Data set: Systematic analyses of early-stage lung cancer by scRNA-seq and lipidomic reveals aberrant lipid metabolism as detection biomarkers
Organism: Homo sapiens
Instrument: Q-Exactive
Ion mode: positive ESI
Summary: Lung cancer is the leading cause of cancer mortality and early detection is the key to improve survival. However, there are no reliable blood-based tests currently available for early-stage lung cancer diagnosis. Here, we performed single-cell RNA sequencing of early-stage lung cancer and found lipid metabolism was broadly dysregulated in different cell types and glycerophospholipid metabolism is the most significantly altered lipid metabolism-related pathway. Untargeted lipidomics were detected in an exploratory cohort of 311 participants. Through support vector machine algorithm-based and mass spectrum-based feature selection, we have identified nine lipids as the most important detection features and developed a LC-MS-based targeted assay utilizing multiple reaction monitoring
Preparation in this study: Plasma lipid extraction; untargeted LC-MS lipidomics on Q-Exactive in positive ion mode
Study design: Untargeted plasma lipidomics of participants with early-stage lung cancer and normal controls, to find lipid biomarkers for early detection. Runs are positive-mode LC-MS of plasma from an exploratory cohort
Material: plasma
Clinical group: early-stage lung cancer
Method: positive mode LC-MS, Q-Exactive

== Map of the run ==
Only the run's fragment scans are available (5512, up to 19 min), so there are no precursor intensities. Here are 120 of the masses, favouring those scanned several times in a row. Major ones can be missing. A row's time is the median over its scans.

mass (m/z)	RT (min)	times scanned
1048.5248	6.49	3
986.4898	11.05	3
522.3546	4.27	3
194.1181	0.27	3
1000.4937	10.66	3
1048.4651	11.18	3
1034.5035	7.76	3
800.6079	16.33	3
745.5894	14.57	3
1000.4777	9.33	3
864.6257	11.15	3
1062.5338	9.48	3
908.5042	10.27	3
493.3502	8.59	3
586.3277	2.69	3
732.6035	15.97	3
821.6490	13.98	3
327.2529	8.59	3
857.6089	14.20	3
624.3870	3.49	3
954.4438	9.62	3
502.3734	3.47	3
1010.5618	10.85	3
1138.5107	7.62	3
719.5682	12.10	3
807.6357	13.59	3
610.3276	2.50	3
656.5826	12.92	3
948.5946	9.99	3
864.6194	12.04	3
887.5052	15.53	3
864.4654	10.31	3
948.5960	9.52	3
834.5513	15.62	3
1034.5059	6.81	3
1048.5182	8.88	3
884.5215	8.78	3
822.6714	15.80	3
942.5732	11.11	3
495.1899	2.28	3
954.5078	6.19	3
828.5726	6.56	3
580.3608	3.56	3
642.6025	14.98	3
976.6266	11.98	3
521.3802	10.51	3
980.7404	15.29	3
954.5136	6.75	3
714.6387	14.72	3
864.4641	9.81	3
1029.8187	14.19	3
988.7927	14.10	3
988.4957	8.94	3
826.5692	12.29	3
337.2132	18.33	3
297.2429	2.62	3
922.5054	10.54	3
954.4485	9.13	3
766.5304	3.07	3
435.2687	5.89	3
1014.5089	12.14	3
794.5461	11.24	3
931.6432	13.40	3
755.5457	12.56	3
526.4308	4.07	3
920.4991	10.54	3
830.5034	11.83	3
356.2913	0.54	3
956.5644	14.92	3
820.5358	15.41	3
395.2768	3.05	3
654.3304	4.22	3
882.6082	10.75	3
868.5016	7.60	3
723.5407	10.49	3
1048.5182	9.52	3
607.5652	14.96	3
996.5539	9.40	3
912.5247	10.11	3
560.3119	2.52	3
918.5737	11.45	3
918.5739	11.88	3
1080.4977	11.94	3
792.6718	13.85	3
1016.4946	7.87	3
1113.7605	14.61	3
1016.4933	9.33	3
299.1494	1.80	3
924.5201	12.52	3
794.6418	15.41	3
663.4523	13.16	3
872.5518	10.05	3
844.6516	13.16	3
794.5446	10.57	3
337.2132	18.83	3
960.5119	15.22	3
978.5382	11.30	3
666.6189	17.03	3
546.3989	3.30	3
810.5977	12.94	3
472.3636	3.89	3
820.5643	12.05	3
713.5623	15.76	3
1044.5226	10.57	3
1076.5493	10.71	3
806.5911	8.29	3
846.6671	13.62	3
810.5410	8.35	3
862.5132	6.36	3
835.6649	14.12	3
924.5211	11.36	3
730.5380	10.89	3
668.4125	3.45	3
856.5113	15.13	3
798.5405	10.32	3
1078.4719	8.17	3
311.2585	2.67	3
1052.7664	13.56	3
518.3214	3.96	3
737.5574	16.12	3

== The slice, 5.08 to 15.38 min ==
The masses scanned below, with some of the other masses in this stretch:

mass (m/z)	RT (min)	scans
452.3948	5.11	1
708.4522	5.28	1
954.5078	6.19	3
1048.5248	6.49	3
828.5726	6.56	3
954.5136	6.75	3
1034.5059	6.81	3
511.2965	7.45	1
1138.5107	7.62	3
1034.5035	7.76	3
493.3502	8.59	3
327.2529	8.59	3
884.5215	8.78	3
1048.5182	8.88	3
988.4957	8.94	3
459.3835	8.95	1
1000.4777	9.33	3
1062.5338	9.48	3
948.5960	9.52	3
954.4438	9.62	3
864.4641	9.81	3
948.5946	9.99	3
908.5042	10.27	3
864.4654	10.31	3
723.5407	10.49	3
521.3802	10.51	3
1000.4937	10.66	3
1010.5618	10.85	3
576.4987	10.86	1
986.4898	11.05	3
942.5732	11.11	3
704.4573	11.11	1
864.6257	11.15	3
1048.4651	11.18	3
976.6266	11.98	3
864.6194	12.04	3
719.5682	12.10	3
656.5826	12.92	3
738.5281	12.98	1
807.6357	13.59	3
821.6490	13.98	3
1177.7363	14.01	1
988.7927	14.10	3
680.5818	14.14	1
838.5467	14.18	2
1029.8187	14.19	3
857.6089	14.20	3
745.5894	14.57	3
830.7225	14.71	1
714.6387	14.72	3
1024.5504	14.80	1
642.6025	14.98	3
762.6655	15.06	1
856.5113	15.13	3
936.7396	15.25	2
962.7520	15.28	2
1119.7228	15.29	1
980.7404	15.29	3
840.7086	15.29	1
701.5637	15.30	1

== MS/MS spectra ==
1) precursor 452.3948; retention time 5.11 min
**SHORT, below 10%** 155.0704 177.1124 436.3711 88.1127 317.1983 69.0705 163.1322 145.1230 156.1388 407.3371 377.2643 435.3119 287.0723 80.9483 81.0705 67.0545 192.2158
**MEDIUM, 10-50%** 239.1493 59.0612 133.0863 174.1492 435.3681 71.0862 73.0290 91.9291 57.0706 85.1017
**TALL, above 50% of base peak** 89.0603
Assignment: Composition C24H54NO6+; not identified further. Class: Organooxygen compounds.
Peak assignments: 435.3681: C24H51O6+ loss of NH3; 239.1493: C10H23O6+; 174.1492: C9H20NO2+; 156.1388: C9H18NO+; 155.0704: C8H11O3+; 145.1230: C8H17O2+; 85.1017: C6H13+; 73.0290: C3H5O2+; 71.0862: C5H11+; 69.0705: C5H9+; 57.0706: C4H9+

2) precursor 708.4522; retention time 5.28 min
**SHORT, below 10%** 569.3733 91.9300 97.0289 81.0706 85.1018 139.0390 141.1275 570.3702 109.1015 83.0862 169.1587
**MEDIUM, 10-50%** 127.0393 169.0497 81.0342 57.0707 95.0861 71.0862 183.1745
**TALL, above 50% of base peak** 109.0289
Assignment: C35H66NO13+; most likely C35H62O13 as [M+NH4]+. No structure assigned. Class: Saccharolipids.
Peak assignments: 183.1745: C12H23O+; 169.0497: C8H9O4+; 141.1275: C9H17O+; 139.0390: C7H7O3+; 127.0393: C6H7O3+; 109.1015: C8H13+; 109.0289: C6H5O2+; 97.0289: C5H5O2+; 95.0861: C7H11+; 85.1018: C6H13+; 81.0706: C6H9+; 81.0342: C5H5O+; 71.0862: C5H11+; 57.0707: C4H9+
Ranked candidates for C35H62O13 [M+NH4]+: CCCCCCCCCCCC(=O)OC1C(OCC(O)C(O)CO)OC(COC(C)=O)C(OC(C)=O)C1OC(=O)CCCCCCCC (in silico), p=17%; something else, p=83%

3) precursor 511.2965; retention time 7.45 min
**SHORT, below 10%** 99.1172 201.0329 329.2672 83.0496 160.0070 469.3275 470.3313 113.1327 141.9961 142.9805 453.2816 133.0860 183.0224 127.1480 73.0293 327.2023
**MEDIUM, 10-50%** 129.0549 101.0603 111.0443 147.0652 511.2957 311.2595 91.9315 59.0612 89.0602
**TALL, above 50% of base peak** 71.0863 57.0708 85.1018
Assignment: Tentative composition C29H45NaO4P+. Another ion of the same compound would help confirm this.
Peak assignments: 511.2957: C29H45NaO4P+ precursor; 113.1327: C8H17+; 99.1172: C7H15+; 85.1018: C6H13+; 83.0496: C5H7O+; 71.0863: C5H11+; 57.0708: C4H9+

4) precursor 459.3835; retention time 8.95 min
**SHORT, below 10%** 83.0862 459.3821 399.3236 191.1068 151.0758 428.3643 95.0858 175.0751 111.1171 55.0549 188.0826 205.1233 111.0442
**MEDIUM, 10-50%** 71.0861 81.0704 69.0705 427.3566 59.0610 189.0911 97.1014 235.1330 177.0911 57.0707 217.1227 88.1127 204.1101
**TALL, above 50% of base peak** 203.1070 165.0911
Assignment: Composition C30H51O3+; not identified further.
Peak assignments: 459.3821: C30H51O3+ precursor; 427.3566: C29H47O2+ loss of CH4O; 235.1330: C14H19O3+; 217.1227: C14H17O2+; 205.1233: C13H17O2+; 203.1070: C13H15O2+; 191.1068: C12H15O2+; 189.0911: C12H13O2+; 177.0911: C11H13O2+; 175.0751: C11H11O2+; 165.0911: C10H13O2+; 151.0758: C9H11O2+; 111.1171: C8H15+; 111.0442: C6H7O2+; 97.1014: C7H13+; 95.0858: C7H11+; 83.0862: C6H11+; 81.0704: C6H9+; 71.0861: C5H11+; 69.0705: C5H9+; 57.0707: C4H9+; 55.0549: C4H7+

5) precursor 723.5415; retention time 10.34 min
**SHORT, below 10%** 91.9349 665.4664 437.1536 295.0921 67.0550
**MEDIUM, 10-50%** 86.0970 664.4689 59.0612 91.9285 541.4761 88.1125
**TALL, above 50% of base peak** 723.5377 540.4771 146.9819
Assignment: Neutral losses: C3H9N to 664.4689. Small ions: 88.1125 C5H14N+, 86.0970 C5H12N+, 59.0612 C2H7N2+. Possible markers: 86.0970 (leucine or isoleucine immonium). Tentative formulas, best first: C39H77N2NaO6P+, score 0.16. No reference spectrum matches.

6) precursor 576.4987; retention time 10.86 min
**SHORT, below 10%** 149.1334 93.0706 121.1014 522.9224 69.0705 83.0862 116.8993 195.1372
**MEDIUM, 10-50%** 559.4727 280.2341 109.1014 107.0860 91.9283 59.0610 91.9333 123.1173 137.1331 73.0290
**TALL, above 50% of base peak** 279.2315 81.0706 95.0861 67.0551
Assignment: C36H66NO4+; most likely C36H62O4 as [M+NH4]+. No structure assigned.
Peak assignments: 559.4727: C36H63O4+ loss of NH3; 279.2315: C18H31O2+; 149.1334: C11H17+; 137.1331: C10H17+; 123.1173: C9H15+; 121.1014: C9H13+; 109.1014: C8H13+; 107.0860: C8H11+; 95.0861: C7H11+; 93.0706: C7H9+; 83.0862: C6H11+; 81.0706: C6H9+; 73.0290: C3H5O2+; 69.0705: C5H9+; 67.0551: C5H7+
Ranked candidates for C36H62O4 [M+NH4]+: CCCCCC=CCC=CCCCCCCCC(=O)OC(C=CC=CCCCCCCCC(=O)O)CCCCC, p=7%; CCCCCC=CCC=CCCCCCCCC(=O)OC(CCCCCCC=CCC=CCCCCC)C(=O)O, p=6%; something else, p=87%

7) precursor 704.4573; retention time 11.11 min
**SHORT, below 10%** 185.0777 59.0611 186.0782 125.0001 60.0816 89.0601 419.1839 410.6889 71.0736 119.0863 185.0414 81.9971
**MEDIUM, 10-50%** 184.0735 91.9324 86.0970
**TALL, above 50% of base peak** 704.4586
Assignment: Small ions: 86.0970 C5H12N+, 59.0611 C2H7N2+. No formula scored well. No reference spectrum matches.

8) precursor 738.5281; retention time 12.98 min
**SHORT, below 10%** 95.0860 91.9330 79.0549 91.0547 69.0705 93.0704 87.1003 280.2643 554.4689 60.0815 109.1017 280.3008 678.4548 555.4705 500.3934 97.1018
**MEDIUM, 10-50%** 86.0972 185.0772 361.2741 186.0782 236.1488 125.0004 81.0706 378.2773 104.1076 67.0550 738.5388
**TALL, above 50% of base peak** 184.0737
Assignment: DGTS or DGTA betaine lipid; DGTS 35:8; C45H71NO7; [M+H]+. Sum composition; the individual chains are not resolved.
Peak assignments: 738.5388: C45H72NO7+ precursor; 500.3934: C35H50NO+; 378.2773: C23H38O4+•; 361.2741: C23H37O3+; 280.3008: C19H38N+; 280.2643: C18H34NO+; 109.1017: C8H13+; 97.1018: C7H13+; 95.0860: C7H11+; 93.0704: C7H9+; 91.0547: C7H7+; 81.0706: C6H9+; 79.0549: C6H7+; 69.0705: C5H9+; 67.0550: C5H7+

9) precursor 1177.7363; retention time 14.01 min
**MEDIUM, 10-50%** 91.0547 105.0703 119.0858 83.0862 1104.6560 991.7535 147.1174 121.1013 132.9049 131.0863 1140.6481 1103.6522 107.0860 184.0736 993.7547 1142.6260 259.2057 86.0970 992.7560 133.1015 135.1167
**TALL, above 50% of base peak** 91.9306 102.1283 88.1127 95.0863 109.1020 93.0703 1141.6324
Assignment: Small ions: 147.1174 C11H15+, 135.1167 C10H15+, 133.1015 C10H13+, 131.0863 C10H11+, 121.1013 C9H13+, 119.0858 C9H11+, 109.1020 C8H13+, 107.0860 C8H11+, 105.0703 C8H9+, 102.1283 C6H16N+, 95.0863 C7H11+, 93.0703 C7H9+, 91.0547 C7H7+, 88.1127 C5H14N+, 86.0970 C5H12N+, 83.0862 C6H11+. Possible markers: 91.0547 (benzyl or tropylium). No formula scored well. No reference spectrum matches.

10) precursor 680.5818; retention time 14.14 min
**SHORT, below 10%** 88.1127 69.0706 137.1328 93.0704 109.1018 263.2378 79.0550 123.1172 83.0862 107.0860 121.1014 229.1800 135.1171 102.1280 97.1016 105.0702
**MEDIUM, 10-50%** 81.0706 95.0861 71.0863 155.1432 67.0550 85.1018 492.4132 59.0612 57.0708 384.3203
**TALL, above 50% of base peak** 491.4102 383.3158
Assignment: triacylglycerol; TG 38:2; C41H74O6; [M+NH4]+.
Peak assignments: 491.4102: C31H55O4+; 383.3158: C23H43O4+; 263.2378: C18H31O+; 229.1800: C13H25O3+; 155.1432: C10H19O+; 137.1328: C10H17+; 123.1172: C9H15+; 121.1014: C9H13+; 109.1018: C8H13+; 107.0860: C8H11+; 95.0861: C7H11+; 93.0704: C7H9+; 88.1127: C5H14N+; 85.1018: C6H13+; 83.0862: C6H11+; 81.0706: C6H9+; 79.0550: C6H7+; 71.0863: C5H11+; 69.0706: C5H9+; 67.0550: C5H7+; 57.0708: C4H9+

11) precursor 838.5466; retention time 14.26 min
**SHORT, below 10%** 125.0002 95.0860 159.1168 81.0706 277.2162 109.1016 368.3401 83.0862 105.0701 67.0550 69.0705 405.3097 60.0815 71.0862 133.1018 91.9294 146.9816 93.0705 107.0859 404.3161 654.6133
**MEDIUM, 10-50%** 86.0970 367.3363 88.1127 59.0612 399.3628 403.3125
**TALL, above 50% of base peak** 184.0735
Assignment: Small ions: 159.1168 C12H15+, 109.1016 C8H13+, 95.0860 C7H11+, 88.1127 C5H14N+, 86.0970 C5H12N+, 81.0706 C6H9+, 59.0612 C2H7N2+. No formula scored well. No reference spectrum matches.

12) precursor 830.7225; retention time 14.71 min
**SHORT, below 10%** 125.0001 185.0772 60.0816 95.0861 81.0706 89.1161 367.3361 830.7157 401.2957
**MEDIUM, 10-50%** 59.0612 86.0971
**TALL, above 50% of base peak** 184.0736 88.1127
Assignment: Small ions: 88.1127 C5H14N+, 86.0971 C5H12N+, 59.0612 C2H7N2+. No formula scored well. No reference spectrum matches.

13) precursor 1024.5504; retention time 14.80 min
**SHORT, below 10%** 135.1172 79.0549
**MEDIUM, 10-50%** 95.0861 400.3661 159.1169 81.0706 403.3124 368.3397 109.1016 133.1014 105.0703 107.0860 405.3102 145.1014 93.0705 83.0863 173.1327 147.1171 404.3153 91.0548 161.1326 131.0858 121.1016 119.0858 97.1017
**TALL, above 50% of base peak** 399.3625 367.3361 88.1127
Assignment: Small ions: 173.1327 C13H17+, 161.1326 C12H17+, 159.1169 C12H15+, 147.1171 C11H15+, 145.1014 C11H13+, 135.1172 C10H15+, 133.1014 C10H13+, 131.0858 C10H11+, 121.1016 C9H13+, 119.0858 C9H11+, 109.1016 C8H13+, 107.0860 C8H11+, 105.0703 C8H9+, 97.1017 C7H13+, 95.0861 C7H11+, 93.0705 C7H9+, 91.0548 C7H7+, 88.1127 C5H14N+, 83.0863 C6H11+, 81.0706 C6H9+, 79.0549 C6H7+. No formula scored well. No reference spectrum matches.

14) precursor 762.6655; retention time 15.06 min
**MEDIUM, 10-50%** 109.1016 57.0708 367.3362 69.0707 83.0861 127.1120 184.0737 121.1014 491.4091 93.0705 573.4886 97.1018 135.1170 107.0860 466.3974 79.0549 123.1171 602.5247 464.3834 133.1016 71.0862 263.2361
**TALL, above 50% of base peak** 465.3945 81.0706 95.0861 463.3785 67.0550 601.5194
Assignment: C47H88NO6+; most likely C47H84O6 as [M+NH4]+. No structure assigned. Class: Glycerolipids.
Peak assignments: 601.5194: C39H69O4+; 573.4886: C37H65O4+; 491.4091: C31H55O4+; 465.3945: C29H53O4+; 463.3785: C29H51O4+; 367.3362: C27H43+; 135.1170: C10H15+; 133.1016: C10H13+; 127.1120: C8H15O+; 123.1171: C9H15+; 121.1014: C9H13+; 109.1016: C8H13+; 107.0860: C8H11+; 97.1018: C7H13+; 95.0861: C7H11+; 93.0705: C7H9+; 83.0861: C6H11+; 81.0706: C6H9+; 79.0549: C6H7+; 71.0862: C5H11+; 69.0707: C5H9+; 67.0550: C5H7+; 57.0708: C4H9+

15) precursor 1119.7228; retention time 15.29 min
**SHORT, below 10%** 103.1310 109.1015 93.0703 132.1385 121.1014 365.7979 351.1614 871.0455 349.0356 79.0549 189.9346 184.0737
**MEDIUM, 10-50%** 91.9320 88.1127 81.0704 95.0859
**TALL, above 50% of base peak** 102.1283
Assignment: Small ions: 132.1385 C7H18NO+, 109.1015 C8H13+, 102.1283 C6H16N+, 95.0859 C7H11+, 93.0703 C7H9+, 88.1127 C5H14N+, 81.0704 C6H9+. No formula scored well. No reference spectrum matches.

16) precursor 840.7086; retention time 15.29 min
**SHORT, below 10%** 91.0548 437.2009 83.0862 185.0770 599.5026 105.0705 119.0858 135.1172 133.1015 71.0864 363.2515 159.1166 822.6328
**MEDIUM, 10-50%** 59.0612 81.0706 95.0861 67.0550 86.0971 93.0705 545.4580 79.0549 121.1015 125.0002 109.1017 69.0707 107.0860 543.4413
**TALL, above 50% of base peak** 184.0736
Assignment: Small ions: 135.1172 C10H15+, 133.1015 C10H13+, 121.1015 C9H13+, 119.0858 C9H11+, 109.1017 C8H13+, 107.0860 C8H11+, 105.0705 C8H9+, 95.0861 C7H11+, 93.0705 C7H9+, 91.0548 C7H7+, 86.0971 C5H12N+, 83.0862 C6H11+, 81.0706 C6H9+, 79.0549 C6H7+, 71.0864 C5H11+, 69.0707 C5H9+, 67.0550 C5H7+, 59.0612 C2H7N2+. No formula scored well. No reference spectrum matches.

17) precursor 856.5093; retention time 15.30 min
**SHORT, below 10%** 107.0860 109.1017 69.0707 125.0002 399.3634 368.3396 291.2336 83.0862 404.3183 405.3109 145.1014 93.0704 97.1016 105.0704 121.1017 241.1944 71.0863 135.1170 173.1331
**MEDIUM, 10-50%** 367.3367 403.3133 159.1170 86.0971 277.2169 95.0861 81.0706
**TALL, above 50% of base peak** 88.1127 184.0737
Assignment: Small ions: 159.1170 C12H15+, 145.1014 C11H13+, 109.1017 C8H13+, 107.0860 C8H11+, 105.0704 C8H9+, 97.1016 C7H13+, 95.0861 C7H11+, 93.0704 C7H9+, 88.1127 C5H14N+, 86.0971 C5H12N+, 83.0862 C6H11+, 81.0706 C6H9+, 69.0707 C5H9+. No formula scored well. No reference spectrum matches.

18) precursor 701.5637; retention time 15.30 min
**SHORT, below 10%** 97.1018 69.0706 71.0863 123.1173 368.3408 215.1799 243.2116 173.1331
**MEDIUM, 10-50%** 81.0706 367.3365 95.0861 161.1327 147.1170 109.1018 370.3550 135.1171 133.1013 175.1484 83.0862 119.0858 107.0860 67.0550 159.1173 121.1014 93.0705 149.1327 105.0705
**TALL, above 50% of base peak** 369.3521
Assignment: Small ions: 173.1331 C13H17+, 161.1327 C12H17+, 159.1173 C12H15+, 149.1327 C11H17+, 147.1170 C11H15+, 135.1171 C10H15+, 133.1013 C10H13+, 123.1173 C9H15+, 121.1014 C9H13+, 119.0858 C9H11+, 109.1018 C8H13+, 107.0860 C8H11+, 105.0705 C8H9+, 97.1018 C7H13+, 95.0861 C7H11+, 93.0705 C7H9+, 83.0862 C6H11+, 81.0706 C6H9+, 71.0863 C5H11+, 69.0706 C5H9+, 67.0550 C5H7+. No formula scored well. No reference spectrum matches.

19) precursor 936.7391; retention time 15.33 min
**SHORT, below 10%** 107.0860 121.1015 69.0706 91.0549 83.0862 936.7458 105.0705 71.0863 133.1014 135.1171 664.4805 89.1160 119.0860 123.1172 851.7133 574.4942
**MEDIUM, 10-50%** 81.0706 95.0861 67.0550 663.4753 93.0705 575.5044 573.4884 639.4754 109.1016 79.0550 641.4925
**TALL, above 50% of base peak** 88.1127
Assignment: Small ions: 135.1171 C10H15+, 133.1014 C10H13+, 121.1015 C9H13+, 109.1016 C8H13+, 107.0860 C8H11+, 105.0705 C8H9+, 95.0861 C7H11+, 93.0705 C7H9+, 91.0549 C7H7+, 88.1127 C5H14N+, 83.0862 C6H11+, 81.0706 C6H9+, 79.0550 C6H7+, 71.0863 C5H11+, 69.0706 C5H9+, 67.0550 C5H7+. No formula scored well. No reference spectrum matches.

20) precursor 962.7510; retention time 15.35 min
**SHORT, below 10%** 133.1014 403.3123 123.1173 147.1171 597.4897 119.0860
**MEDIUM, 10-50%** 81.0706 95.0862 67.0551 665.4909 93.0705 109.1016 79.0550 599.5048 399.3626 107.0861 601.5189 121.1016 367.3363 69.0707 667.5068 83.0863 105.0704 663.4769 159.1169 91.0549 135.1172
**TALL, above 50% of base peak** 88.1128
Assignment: Small ions: 159.1169 C12H15+, 147.1171 C11H15+, 135.1172 C10H15+, 133.1014 C10H13+, 123.1173 C9H15+, 121.1016 C9H13+, 119.0860 C9H11+, 109.1016 C8H13+, 107.0861 C8H11+, 105.0704 C8H9+, 95.0862 C7H11+, 93.0705 C7H9+, 91.0549 C7H7+, 88.1128 C5H14N+, 83.0863 C6H11+, 81.0706 C6H9+, 79.0550 C6H7+, 69.0707 C5H9+, 67.0551 C5H7+. No formula scored well. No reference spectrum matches.

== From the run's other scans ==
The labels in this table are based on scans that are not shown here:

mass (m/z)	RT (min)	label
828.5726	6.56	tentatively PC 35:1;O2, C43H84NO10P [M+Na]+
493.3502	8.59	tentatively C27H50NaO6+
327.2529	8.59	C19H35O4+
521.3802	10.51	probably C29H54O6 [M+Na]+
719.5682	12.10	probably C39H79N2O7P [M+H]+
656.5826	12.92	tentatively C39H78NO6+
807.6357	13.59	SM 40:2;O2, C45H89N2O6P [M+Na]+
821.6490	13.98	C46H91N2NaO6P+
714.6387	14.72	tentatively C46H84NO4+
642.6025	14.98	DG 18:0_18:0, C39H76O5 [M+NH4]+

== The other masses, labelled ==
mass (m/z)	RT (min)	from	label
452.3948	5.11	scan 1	C24H54NO6+
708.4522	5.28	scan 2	probably C35H62O13 [M+NH4]+
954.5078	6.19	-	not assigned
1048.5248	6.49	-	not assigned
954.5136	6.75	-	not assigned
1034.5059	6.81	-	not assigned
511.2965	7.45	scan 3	tentatively C29H45NaO4P+
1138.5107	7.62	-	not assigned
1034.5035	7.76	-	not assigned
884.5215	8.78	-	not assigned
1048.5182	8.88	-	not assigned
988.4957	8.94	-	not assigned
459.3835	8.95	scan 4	C30H51O3+
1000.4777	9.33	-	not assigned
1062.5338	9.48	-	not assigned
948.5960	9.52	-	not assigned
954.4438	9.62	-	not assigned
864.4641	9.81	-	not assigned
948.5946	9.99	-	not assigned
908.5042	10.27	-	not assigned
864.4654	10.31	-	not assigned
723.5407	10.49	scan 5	not assigned
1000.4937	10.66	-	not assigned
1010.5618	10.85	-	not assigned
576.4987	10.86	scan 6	probably C36H62O4 [M+NH4]+
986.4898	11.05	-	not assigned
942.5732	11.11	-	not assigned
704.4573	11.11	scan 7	not assigned
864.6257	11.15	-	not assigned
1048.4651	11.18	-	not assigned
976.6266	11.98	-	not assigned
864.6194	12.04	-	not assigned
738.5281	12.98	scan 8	DGTS 35:8, C45H71NO7 [M+H]+
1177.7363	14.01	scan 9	not assigned
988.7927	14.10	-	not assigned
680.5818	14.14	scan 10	TG 38:2, C41H74O6 [M+NH4]+
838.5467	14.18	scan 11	not assigned
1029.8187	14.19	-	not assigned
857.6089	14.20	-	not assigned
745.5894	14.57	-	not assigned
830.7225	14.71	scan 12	not assigned
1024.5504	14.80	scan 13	not assigned
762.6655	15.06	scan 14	probably C47H84O6 [M+NH4]+
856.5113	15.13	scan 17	not assigned
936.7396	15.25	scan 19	not assigned
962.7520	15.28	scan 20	not assigned
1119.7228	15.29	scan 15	not assigned
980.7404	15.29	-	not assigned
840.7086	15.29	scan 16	not assigned
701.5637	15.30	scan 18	not assigned